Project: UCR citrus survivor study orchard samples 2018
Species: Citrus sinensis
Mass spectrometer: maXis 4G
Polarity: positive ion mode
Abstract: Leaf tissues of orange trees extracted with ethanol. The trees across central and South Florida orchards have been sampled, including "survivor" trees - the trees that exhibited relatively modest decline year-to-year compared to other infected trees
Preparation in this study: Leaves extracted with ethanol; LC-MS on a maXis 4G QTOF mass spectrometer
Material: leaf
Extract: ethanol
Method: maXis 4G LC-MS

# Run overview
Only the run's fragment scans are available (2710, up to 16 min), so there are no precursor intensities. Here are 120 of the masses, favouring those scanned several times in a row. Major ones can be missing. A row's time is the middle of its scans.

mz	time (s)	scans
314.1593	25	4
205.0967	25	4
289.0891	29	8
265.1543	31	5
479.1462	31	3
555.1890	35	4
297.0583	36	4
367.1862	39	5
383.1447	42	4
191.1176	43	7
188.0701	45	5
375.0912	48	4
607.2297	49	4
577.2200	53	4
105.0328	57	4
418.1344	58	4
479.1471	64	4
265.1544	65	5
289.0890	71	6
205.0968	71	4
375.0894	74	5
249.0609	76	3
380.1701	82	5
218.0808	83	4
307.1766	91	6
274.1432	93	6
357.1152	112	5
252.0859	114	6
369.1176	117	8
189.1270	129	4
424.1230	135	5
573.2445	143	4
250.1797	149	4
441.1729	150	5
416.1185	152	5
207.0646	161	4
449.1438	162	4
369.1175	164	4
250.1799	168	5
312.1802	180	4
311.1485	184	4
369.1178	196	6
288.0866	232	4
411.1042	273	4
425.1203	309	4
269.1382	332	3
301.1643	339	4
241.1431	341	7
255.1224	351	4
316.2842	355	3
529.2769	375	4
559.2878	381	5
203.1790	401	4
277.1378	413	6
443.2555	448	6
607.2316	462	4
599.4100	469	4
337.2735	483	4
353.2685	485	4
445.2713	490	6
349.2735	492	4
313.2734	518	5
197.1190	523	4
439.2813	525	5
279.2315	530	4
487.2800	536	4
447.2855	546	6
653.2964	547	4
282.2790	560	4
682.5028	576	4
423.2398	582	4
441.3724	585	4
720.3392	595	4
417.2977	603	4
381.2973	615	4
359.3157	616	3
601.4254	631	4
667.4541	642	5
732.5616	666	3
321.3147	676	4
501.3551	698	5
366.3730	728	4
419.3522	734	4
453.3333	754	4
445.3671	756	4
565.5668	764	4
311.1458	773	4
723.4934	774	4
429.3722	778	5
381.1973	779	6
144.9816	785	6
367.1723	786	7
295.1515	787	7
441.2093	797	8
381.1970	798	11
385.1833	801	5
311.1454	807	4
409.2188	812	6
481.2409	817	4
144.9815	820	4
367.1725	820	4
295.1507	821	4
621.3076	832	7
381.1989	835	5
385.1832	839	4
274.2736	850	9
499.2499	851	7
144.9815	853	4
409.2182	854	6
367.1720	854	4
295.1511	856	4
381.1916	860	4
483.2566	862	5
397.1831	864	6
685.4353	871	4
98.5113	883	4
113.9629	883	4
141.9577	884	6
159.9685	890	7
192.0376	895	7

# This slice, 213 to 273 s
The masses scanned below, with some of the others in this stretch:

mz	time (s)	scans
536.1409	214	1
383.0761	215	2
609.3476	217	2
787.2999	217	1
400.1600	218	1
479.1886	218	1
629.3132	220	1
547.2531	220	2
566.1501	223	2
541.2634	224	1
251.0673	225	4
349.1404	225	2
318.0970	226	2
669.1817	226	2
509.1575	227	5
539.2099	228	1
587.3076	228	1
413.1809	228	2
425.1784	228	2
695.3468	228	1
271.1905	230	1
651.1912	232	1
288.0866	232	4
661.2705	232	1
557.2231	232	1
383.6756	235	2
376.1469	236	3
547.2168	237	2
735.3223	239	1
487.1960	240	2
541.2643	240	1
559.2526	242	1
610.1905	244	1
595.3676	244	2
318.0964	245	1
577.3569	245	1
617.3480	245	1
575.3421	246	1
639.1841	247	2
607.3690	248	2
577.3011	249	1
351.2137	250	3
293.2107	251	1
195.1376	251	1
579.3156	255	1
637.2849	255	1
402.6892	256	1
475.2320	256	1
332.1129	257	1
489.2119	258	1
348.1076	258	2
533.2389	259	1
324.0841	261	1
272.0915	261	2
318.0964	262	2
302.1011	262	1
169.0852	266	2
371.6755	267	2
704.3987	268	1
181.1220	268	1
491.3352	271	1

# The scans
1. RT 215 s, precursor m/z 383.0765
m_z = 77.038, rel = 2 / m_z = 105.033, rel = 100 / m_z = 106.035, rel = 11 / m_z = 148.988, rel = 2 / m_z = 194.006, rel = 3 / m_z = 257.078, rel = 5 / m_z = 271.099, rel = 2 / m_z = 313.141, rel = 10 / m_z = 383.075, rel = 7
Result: Best ion formula, uncertain: C20H15O8+. This scan alone may not settle the call.
Candidates for C20H14O8 [M+H]+, with the chance of each:
  (3,8-diacetyloxy-2-oxochromen-4-yl) benzoate, CC(=O)Oc1c(OC(=O)c2ccccc2)c2cccc(OC(C)=O)c2oc1=O 0.12
  (4,8-diacetyloxy-2-oxochromen-3-yl) benzoate, CC(=O)Oc1c(OC(=O)c2ccccc2)c(=O)oc2c(OC(C)=O)cccc12 0.11
  (4,5-diacetyloxy-2-oxochromen-3-yl) benzoate, CC(=O)Oc1cccc2oc(=O)c(OC(=O)c3ccccc3)c(OC(C)=O)c12 0.08
  (3,7-diacetyloxy-2-oxochromen-4-yl) benzoate, CC(=O)Oc1ccc2c(OC(=O)c3ccccc3)c(OC(C)=O)c(=O)oc2c1 0.06
  (3,5-diacetyloxy-2-oxochromen-4-yl) benzoate, CC(=O)Oc1c(OC(=O)c2ccccc2)c2c(OC(C)=O)cccc2oc1=O 0.06
  something else 0.57
Assigned peaks:
  105.033 C7H5O+
  383.075 precursor

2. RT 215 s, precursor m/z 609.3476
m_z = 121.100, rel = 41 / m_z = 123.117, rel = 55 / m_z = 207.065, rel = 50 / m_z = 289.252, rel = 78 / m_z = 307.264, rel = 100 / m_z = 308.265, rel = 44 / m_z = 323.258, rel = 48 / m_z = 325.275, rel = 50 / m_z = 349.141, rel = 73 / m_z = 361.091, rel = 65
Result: Ion C29H53O13+, likely [M+H]+ of C29H52O13; structure open. This ion alone may not settle the call.
Assigned peaks:
  121.100 C9H13+
  123.117 C9H15+
  207.065 C11H11O4+
  289.252 C20H33O+
  307.264 C20H35O2+
  323.258 C20H35O3+

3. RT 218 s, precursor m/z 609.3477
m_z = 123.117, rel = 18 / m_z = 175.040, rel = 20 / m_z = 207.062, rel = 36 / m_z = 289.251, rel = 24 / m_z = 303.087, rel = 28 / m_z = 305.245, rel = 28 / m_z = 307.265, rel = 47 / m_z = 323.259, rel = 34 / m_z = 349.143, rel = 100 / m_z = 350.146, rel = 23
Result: Best ion formula, uncertain: C29H53O13+. This ion alone may not settle the call.

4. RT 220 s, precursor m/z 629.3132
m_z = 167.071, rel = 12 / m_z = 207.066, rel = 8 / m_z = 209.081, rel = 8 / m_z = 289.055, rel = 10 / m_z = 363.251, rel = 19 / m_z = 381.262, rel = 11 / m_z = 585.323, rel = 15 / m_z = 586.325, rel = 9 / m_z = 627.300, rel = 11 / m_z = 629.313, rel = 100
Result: Neutral losses: CO2 to 585.323. By mass alone: 167.071 C9H11O3+. Formula: undetermined. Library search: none.

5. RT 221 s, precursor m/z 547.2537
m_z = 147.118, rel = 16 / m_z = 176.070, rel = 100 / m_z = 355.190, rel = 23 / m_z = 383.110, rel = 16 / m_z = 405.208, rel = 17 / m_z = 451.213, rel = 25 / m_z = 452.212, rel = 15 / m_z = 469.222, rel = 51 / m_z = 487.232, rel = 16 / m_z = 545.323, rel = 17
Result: Best ion formula, uncertain: C30H35N4O6+.
Assigned peaks:
  176.070 C10H10NO2+
  383.110 C19H17N3O6+•
  451.213 C28H27N4O2+
  469.222 C28H29N4O3+ (C2H6O3 lost)
  487.232 C28H31N4O4+ (C2H4O2 lost)

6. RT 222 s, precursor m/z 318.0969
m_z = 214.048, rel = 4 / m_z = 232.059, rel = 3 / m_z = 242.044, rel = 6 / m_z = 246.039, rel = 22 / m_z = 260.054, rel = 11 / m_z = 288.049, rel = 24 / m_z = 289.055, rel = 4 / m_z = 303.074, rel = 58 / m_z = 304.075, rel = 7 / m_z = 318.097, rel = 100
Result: Ion formula C16H16NO6+; adduct and structure open.
Assigned peaks:
  232.059 C12H10NO4+ (C4H6O2 lost)
  242.044 C13H8NO4+ (C3H8O2 lost)
  246.039 C12H8NO5+ (C4H8O lost)
  260.054 C13H10NO5+ (C3H6O lost)
  288.049 C14H10NO6+ (C2H6 lost)
  303.074 C15H13NO6+•
  318.097 precursor

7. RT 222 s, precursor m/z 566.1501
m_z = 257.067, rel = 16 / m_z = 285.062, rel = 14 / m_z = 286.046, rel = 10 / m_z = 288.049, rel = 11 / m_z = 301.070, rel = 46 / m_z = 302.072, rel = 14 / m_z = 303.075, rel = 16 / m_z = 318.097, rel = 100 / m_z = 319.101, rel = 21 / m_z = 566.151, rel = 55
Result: Ion C25H28NO14+, likely [M+H]+ of C25H27NO14; structure open. Class: Quinolines and derivatives.
Assigned peaks:
  257.067 C14H11NO4+•
  285.062 C15H11NO5+•
  286.046 C15H10O6+•
  288.049 C14H10NO6+
  301.070 C16H13O6+
  318.097 C16H16NO6+
  566.151 precursor

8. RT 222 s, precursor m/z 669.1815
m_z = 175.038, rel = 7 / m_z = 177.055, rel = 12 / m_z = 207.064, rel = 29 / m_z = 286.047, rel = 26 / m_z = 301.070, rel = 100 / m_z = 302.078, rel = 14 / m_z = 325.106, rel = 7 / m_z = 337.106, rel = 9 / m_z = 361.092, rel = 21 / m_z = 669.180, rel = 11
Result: Ion C33H33O15+, likely [M+H]+ of C33H32O15; structure open. Class: Flavonoids.
Candidates for C33H32O15 [M+H]+, with the chance of each:
  COc1cc(-c2cc(=O)c3c(O)cc(OC4OC(COC(=O)C=Cc5cc(OC)c(O)c(OC)c5)C(O)C(O)C4O)cc3o2)ccc1O (in silico) 0.15
  COc1cc(C=CC(=O)OCC2OC(Oc3cc4oc(-c5ccc(O)cc5)cc(=O)c4c(O)c3OC)C(O)C(O)C2O)cc(OC)c1O 0.05
  COc1cc(C=CC(=O)OCC2OC(Oc3cc(OC)c4c(=O)cc(-c5ccc(O)c(O)c5)oc4c3)C(O)C(O)C2O)cc(OC)c1O (in silico) 0.04
  something else 0.76
Assigned peaks:
  175.038 C10H7O3+
  177.055 C10H9O3+
  207.064 C11H11O4+
  286.047 C15H10O6+•
  301.070 C16H13O6+
  302.078 C16H14O6+•
  325.106 C19H17O5+
  337.106 C20H17O5+
  361.092 C18H17O8+
  669.180 precursor

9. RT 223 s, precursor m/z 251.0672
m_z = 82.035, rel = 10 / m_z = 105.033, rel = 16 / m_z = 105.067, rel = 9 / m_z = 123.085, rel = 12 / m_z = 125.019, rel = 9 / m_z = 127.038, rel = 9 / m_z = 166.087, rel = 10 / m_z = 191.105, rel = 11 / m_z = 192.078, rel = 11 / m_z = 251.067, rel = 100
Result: Ion formula C14H12NaO3+; adduct and structure open. This ion alone may not settle the call.

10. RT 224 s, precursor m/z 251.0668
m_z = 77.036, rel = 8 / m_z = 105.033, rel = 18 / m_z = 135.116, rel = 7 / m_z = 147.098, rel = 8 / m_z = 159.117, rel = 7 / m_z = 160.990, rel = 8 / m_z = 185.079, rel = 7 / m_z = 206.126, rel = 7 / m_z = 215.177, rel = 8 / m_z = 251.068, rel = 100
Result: Ion formula C14H12NaO3+; adduct and structure open. This ion alone may not settle the call.

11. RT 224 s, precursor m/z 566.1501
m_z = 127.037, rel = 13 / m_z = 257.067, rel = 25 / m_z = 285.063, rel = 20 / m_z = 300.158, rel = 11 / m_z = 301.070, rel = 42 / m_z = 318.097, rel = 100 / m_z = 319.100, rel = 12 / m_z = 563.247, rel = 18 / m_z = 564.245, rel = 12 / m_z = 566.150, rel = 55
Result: Best ion formula, uncertain: C25H28NO14+.
Assigned peaks:
  257.067 C14H11NO4+•
  285.063 C15H11NO5+•
  300.158 C18H22NO3+
  301.070 C16H13O6+
  318.097 C16H16NO6+
  566.150 precursor

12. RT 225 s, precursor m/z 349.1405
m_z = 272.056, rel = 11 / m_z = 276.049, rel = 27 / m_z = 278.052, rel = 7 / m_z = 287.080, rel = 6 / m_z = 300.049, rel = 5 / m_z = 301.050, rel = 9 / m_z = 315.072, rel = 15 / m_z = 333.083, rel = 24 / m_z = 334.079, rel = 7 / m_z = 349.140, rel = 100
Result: Best ion formula, uncertain: C20H22NaO4+. This ion alone may not settle the call.

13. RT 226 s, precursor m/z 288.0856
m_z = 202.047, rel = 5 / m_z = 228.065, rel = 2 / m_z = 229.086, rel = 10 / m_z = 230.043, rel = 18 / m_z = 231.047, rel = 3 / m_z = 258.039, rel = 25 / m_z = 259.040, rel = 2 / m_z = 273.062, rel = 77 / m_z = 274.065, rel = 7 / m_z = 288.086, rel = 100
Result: Ion C15H14NO5+, likely [M+H]+ of C15H13NO5; structure open. Class: Quinolines and derivatives.
Candidates for C15H13NO5 [M+H]+, with the chance of each:
  Citrusinine II, COc1c(O)cc(O)c2c(=O)c3cccc(O)c3n(C)c12 0.24
  COc1c(O)cc(OC)c2c(=O)c3cccc(O)c3[nH]c12 (in silico) 0.05
  something else 0.71
Assigned peaks:
  229.086 C14H13O3+ (CHNO2 lost)
  230.043 C12H8NO4+ (C3H6O lost)
  258.039 C13H8NO5+ (C2H6 lost)
  273.062 C14H11NO5+•
  288.086 precursor

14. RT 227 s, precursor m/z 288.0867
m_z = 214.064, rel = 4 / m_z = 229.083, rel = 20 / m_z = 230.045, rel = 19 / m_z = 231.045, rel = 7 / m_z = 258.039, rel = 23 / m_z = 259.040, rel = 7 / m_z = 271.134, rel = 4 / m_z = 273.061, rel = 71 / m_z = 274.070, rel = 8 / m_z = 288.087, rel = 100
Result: Ion C15H14NO5+, likely [M+H]+ of C15H13NO5; structure open. Class: Quinolines and derivatives.
Candidates for C15H13NO5 [M+H]+, with the chance of each:
  Citrusinine II, COc1c(O)cc(O)c2c(=O)c3cccc(O)c3n(C)c12 0.14
  Grandisine III, COc1c(O)ccc2c(=O)c3c(O)cc(O)cc3n(C)c12 0.08
  2-(4,8-dimethoxyfuro[2,3-b]quinolin-7-yl)oxyacetaldehyde, COc1c2ccoc2nc2c(OC)c(OCC=O)ccc12 0.06
  something else 0.72
Assigned peaks:
  230.045 C12H8NO4+ (C3H6O lost)
  258.039 C13H8NO5+ (C2H6 lost)
  273.061 C14H11NO5+•
  274.070 C14H12NO5+ (CH2 lost)
  288.087 precursor

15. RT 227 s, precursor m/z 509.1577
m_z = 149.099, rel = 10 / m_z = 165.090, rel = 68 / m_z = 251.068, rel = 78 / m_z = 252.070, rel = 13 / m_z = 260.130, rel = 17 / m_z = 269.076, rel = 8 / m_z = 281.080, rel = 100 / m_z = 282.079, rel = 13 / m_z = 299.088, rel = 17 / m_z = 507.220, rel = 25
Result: Formula: undetermined. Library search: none.

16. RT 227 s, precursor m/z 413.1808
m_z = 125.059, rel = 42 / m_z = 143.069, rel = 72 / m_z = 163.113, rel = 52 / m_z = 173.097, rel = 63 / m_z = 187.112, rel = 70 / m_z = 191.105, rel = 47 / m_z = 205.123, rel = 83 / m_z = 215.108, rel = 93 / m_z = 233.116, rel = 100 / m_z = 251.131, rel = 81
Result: Best ion formula, uncertain: C20H29O9+. This scan alone may not settle the call.

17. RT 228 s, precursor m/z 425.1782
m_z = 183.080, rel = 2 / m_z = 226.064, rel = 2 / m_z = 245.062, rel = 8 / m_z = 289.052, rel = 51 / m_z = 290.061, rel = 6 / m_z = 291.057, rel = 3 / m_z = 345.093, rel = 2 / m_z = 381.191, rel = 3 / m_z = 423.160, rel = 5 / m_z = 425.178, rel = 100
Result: Ion C19H30NaO9+, likely [M+Na]+ of C19H30O9; structure open.
Candidates for C19H30O9 [M+Na]+, with the chance of each:
  C=CC(C)(CCC=C(C)C)OC1OC(COC(=O)CC(=O)O)C(O)C(O)C1O 0.22
  CC(C)=CCCC(C)=CCOC1OC(COC(=O)CC(=O)O)C(O)C(O)C1O 0.08
  something else 0.70
Assigned peaks:
  183.080 C13H11O+
  245.062 C8H14NaO7+ (C11H16O2 lost)
  425.178 precursor

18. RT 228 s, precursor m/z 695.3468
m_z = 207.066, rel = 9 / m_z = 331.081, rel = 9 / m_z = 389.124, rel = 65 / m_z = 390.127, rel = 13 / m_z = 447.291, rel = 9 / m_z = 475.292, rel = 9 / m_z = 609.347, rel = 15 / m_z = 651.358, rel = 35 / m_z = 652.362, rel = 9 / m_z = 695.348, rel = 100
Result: Neutral losses: CO2 to 651.358, C3H2O3 to 609.347. Formula: undetermined. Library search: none.

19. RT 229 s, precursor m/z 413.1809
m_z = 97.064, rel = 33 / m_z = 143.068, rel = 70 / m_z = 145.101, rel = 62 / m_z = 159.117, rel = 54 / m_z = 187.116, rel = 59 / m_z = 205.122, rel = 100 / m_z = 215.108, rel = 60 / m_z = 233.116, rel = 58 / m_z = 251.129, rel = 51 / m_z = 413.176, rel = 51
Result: Ion C20H29O9+, likely [M+H]+ of C20H28O9; structure open.

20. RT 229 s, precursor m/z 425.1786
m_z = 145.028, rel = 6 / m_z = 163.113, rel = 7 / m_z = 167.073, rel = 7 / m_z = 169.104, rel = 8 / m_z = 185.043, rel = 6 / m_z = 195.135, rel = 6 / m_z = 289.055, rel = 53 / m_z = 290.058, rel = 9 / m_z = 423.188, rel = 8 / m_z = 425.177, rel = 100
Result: Best ion formula, uncertain: C19H30NaO9+. This scan alone may not settle the call.
Assigned peaks:
  145.028 C9H5O2+
  185.043 C8H9O5+
  195.135 C10H20NaO2+
  289.055 C11H13O9+ (C8H17Na lost)
  425.177 precursor

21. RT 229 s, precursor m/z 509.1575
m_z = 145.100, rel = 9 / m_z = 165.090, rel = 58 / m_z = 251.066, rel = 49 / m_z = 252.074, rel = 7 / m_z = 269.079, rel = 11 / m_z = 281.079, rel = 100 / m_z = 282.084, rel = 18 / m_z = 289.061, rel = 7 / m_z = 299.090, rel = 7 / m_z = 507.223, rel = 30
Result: By mass alone: 145.100 C11H13+. Formula: undetermined. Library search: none.

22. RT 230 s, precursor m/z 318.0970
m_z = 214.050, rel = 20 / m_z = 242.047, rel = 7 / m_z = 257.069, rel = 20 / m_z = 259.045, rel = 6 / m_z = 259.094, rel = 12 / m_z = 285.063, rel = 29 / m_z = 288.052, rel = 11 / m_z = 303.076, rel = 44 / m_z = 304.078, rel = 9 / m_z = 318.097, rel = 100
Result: Ion formula C16H16NO6+; adduct and structure open. This scan alone may not settle the call.

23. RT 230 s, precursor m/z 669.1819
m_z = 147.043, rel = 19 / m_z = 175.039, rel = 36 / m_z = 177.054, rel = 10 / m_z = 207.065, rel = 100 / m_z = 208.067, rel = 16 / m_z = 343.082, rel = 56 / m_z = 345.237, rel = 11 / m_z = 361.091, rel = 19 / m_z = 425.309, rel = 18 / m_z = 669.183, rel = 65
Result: Ion C33H33O15+, likely [M+H]+ of C33H32O15; structure open.
Candidates for C33H32O15 [M+H]+, with the chance of each:
  COc1cc(C=CC(=O)OC2C(c3c(O)c(OC)c(O)c4c(=O)cc(-c5ccc(O)cc5)oc34)OC(CO)C(O)C2O)cc(OC)c1O (in silico) 0.04
  COc1cc(C=CC(=O)OCC2OC(c3c(O)c(OC)c(O)c4c(=O)cc(-c5ccc(O)cc5)oc34)C(O)C(O)C2O)cc(OC)c1O (in silico) 0.04
  COc1cc(-c2cc(=O)c3c(O)cc(O)c(C4OC(CO)C(O)C(O)C4OC(=O)C=Cc4cc(OC)c(O)c(OC)c4)c3o2)ccc1O (in silico) 0.03
  something else 0.89
Assigned peaks:
  147.043 C9H7O2+
  175.039 C10H7O3+
  177.054 C10H9O3+
  207.065 C11H11O4+
  343.082 C18H15O7+
  361.091 C18H17O8+
  669.183 precursor

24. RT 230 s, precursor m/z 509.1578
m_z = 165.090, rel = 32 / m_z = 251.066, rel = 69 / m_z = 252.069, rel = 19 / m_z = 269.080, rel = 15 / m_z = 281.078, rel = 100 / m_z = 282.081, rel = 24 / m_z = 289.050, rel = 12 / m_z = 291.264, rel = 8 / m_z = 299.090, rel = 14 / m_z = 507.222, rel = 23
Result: Formula: undetermined. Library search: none.

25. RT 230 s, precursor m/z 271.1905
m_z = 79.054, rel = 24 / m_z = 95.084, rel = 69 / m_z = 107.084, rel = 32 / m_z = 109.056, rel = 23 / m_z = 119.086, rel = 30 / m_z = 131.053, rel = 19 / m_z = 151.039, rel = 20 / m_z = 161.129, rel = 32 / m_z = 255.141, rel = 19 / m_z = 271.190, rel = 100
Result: Best ion formula, uncertain: C15H27O4+.

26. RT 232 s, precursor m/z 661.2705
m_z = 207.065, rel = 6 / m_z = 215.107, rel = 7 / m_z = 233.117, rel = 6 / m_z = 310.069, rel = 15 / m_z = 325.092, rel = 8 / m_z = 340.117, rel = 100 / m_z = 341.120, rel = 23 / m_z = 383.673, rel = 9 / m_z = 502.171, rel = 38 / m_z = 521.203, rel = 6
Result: Ion formula C30H45O16+; adduct and structure open. This scan alone may not settle the call.

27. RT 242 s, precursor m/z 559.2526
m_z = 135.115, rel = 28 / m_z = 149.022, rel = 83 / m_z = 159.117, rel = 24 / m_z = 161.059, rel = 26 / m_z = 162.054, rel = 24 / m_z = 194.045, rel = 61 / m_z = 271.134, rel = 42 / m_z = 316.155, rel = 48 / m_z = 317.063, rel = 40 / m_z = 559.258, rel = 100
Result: By mass alone: 159.117 C12H15+. Formula: undetermined. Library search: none.

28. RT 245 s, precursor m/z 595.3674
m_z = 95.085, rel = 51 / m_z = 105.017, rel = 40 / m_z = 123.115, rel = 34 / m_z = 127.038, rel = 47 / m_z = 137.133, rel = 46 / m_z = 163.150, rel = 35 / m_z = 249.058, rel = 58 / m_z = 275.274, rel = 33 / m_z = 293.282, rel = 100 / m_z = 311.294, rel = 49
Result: Ion C29H55O12+, likely [M+H]+ of C29H54O12; structure open.
Assigned peaks:
  95.085 C7H11+
  105.017 C3H5O4+
  123.115 C9H15+
  127.038 C6H7O3+
  137.133 C10H17+
  293.282 C20H37O+
  311.294 C20H39O2+

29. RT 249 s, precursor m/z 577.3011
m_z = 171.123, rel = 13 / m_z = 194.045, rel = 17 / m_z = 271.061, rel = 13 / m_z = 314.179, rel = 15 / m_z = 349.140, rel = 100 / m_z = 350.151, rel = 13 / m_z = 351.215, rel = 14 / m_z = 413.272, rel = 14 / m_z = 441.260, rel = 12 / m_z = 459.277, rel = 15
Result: Formula: undetermined. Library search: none.

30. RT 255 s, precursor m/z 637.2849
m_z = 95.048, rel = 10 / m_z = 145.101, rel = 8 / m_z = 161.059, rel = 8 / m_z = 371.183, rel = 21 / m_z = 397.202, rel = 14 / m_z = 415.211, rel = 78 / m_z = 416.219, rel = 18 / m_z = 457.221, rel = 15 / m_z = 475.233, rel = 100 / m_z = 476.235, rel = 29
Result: Ion C32H45O13+, likely [M+H]+ of C32H44O13; structure open.
Assigned peaks:
  95.048 C6H7O+
  145.101 C11H13+
  161.059 C10H9O2+
  371.183 C22H27O5+
  397.202 C24H29O5+
  415.211 C24H31O6+
  416.219 C24H32O6+•
  457.221 C26H33O7+ (C6H12O6 lost)
  475.233 C26H35O8+ (C6H10O5 lost)

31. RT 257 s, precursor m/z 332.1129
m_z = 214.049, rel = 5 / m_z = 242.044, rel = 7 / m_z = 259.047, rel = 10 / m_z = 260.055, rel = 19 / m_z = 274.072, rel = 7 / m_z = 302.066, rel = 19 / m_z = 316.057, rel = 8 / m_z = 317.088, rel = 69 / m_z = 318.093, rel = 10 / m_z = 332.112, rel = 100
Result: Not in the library, but it fragments like buxifoliadine-H (COc1c(O)ccc2c(=O)c3c(O)cc(O)c(OC)c3n(C)c12) offset by +14.0157 = +CH2. Likely C17H17NO6, observed as [M+H]+. Reads as one more CH2 (methylated form or homolog). The scaffold is a hypothesis.
Assigned peaks:
  214.049 C12H8NO3+ (C5H10O3 lost)
  242.044 C13H8NO4+ (C4H10O2 lost)
  259.047 C13H9NO5+•
  260.055 C13H10NO5+ (C4H8O lost)
  302.066 C15H12NO6+ (C2H6 lost)
  317.088 C16H15NO6+•
  332.112 precursor

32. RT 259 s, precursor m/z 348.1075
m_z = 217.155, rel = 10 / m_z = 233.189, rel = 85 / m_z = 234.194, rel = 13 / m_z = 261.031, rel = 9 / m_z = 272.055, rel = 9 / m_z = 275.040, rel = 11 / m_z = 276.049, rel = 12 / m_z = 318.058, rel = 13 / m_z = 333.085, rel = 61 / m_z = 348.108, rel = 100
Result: Best ion formula, uncertain: C17H18NO7+.

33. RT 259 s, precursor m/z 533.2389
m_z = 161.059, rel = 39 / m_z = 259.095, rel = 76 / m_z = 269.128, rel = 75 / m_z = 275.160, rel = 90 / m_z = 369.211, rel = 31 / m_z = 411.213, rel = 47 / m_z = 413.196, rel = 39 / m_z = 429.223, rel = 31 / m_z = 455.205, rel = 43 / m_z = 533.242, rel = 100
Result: Formula: undetermined. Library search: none.

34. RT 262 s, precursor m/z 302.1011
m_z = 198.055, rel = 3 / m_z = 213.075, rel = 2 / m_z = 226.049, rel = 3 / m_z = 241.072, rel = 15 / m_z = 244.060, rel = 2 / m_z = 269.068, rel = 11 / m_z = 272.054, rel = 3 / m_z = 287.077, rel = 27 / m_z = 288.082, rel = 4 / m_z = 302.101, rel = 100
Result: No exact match. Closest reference: 2-hydroxy-1,3-dimethoxy-10-methylacridin-9-one, COc1cc2c(c(OC)c1O)c(=O)c1ccccc1n2C ([M+H]+ 286.1074), shifted by +15.9949 (+O). Formula C16H15NO5, [M+H]+. Likely change: an extra oxygen (hydroxylated or oxidized form). The link is tentative.
Assigned peaks:
  198.055 C12H8NO2+ (C4H8O3 lost)
  213.075 C10H13O5+ (C6H3N lost)
  226.049 C13H8NO3+ (C3H8O2 lost)
  241.072 C14H11NO3+•
  244.060 C13H10NO4+ (C3H6O lost)
  269.068 C15H11NO4+•
  272.054 C14H10NO5+ (C2H6 lost)
  287.077 C15H13NO5+•
  302.101 precursor

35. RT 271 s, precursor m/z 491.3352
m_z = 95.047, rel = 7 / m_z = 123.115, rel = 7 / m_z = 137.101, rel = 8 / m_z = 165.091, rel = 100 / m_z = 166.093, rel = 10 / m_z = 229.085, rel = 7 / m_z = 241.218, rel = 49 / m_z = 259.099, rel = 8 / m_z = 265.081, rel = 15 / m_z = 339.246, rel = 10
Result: Best ion formula, uncertain: C29H47O6+. This scan alone may not settle the call.
Assigned peaks:
  165.091 C10H13O2+
  229.085 C14H13O3+

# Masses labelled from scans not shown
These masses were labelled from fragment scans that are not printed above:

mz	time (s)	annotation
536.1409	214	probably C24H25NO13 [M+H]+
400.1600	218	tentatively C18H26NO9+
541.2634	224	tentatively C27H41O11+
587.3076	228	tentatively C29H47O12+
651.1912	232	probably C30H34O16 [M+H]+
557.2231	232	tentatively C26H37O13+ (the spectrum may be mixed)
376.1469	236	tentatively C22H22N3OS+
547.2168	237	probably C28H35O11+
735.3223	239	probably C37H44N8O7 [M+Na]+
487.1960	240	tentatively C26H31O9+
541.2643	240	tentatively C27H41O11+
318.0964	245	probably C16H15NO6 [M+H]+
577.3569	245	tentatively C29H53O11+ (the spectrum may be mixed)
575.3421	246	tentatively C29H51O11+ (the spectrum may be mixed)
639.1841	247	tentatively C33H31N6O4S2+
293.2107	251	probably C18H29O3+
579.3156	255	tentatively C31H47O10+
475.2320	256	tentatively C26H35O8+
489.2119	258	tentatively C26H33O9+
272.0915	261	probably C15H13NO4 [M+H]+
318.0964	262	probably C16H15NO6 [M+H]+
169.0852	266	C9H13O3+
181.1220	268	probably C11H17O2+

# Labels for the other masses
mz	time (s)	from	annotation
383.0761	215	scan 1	tentatively C20H15O8+
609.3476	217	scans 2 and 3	probably C29H52O13 [M+H]+
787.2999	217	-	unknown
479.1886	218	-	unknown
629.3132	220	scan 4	unknown
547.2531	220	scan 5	tentatively C30H35N4O6+
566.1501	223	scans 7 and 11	probably C25H27NO14 [M+H]+
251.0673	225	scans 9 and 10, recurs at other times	probably C14H12NaO3+ (perhaps background, or a peak's tail)
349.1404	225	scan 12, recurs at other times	tentatively C20H22NaO4+ (perhaps background, or a peak's tail)
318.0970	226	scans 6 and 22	C16H16NO6+
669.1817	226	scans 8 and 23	probably C33H32O15 [M+H]+
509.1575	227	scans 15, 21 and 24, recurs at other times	unknown (perhaps background, or a peak's tail)
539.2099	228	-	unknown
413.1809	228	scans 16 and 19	probably C20H28O9 [M+H]+
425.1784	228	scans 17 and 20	probably C19H30O9 [M+Na]+
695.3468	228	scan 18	unknown
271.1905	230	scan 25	tentatively C15H27O4+
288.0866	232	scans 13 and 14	probably C15H13NO5 [M+H]+
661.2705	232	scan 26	probably C30H45O16+
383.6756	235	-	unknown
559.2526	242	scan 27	unknown
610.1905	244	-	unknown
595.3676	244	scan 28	probably C29H54O12 [M+H]+
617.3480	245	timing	probably [M+Na]+ of the molecule that gives 595.3676 (C29H54O12)
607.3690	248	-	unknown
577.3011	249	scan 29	unknown
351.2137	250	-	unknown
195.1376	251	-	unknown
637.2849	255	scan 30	probably C32H44O13 [M+H]+
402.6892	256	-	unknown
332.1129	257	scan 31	probably C17H17NO6 [M+H]+
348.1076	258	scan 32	tentatively C17H18NO7+
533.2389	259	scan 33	unknown
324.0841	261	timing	probably [M+Na]+ of the molecule that gives 302.1011 (C16H15NO5)
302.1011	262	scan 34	probably C16H15NO5 [M+H]+
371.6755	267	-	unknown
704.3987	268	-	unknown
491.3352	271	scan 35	tentatively C29H47O6+

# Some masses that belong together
- At 244 s, 2 masses probably come from one molecule, C29H54O12: 595.3676 [M+H]+ and 617.3480 [M+Na]+.
- At 262 s, 2 masses probably come from one molecule, C16H15NO5: 302.1011 [M+H]+ and 324.0841 [M+Na]+.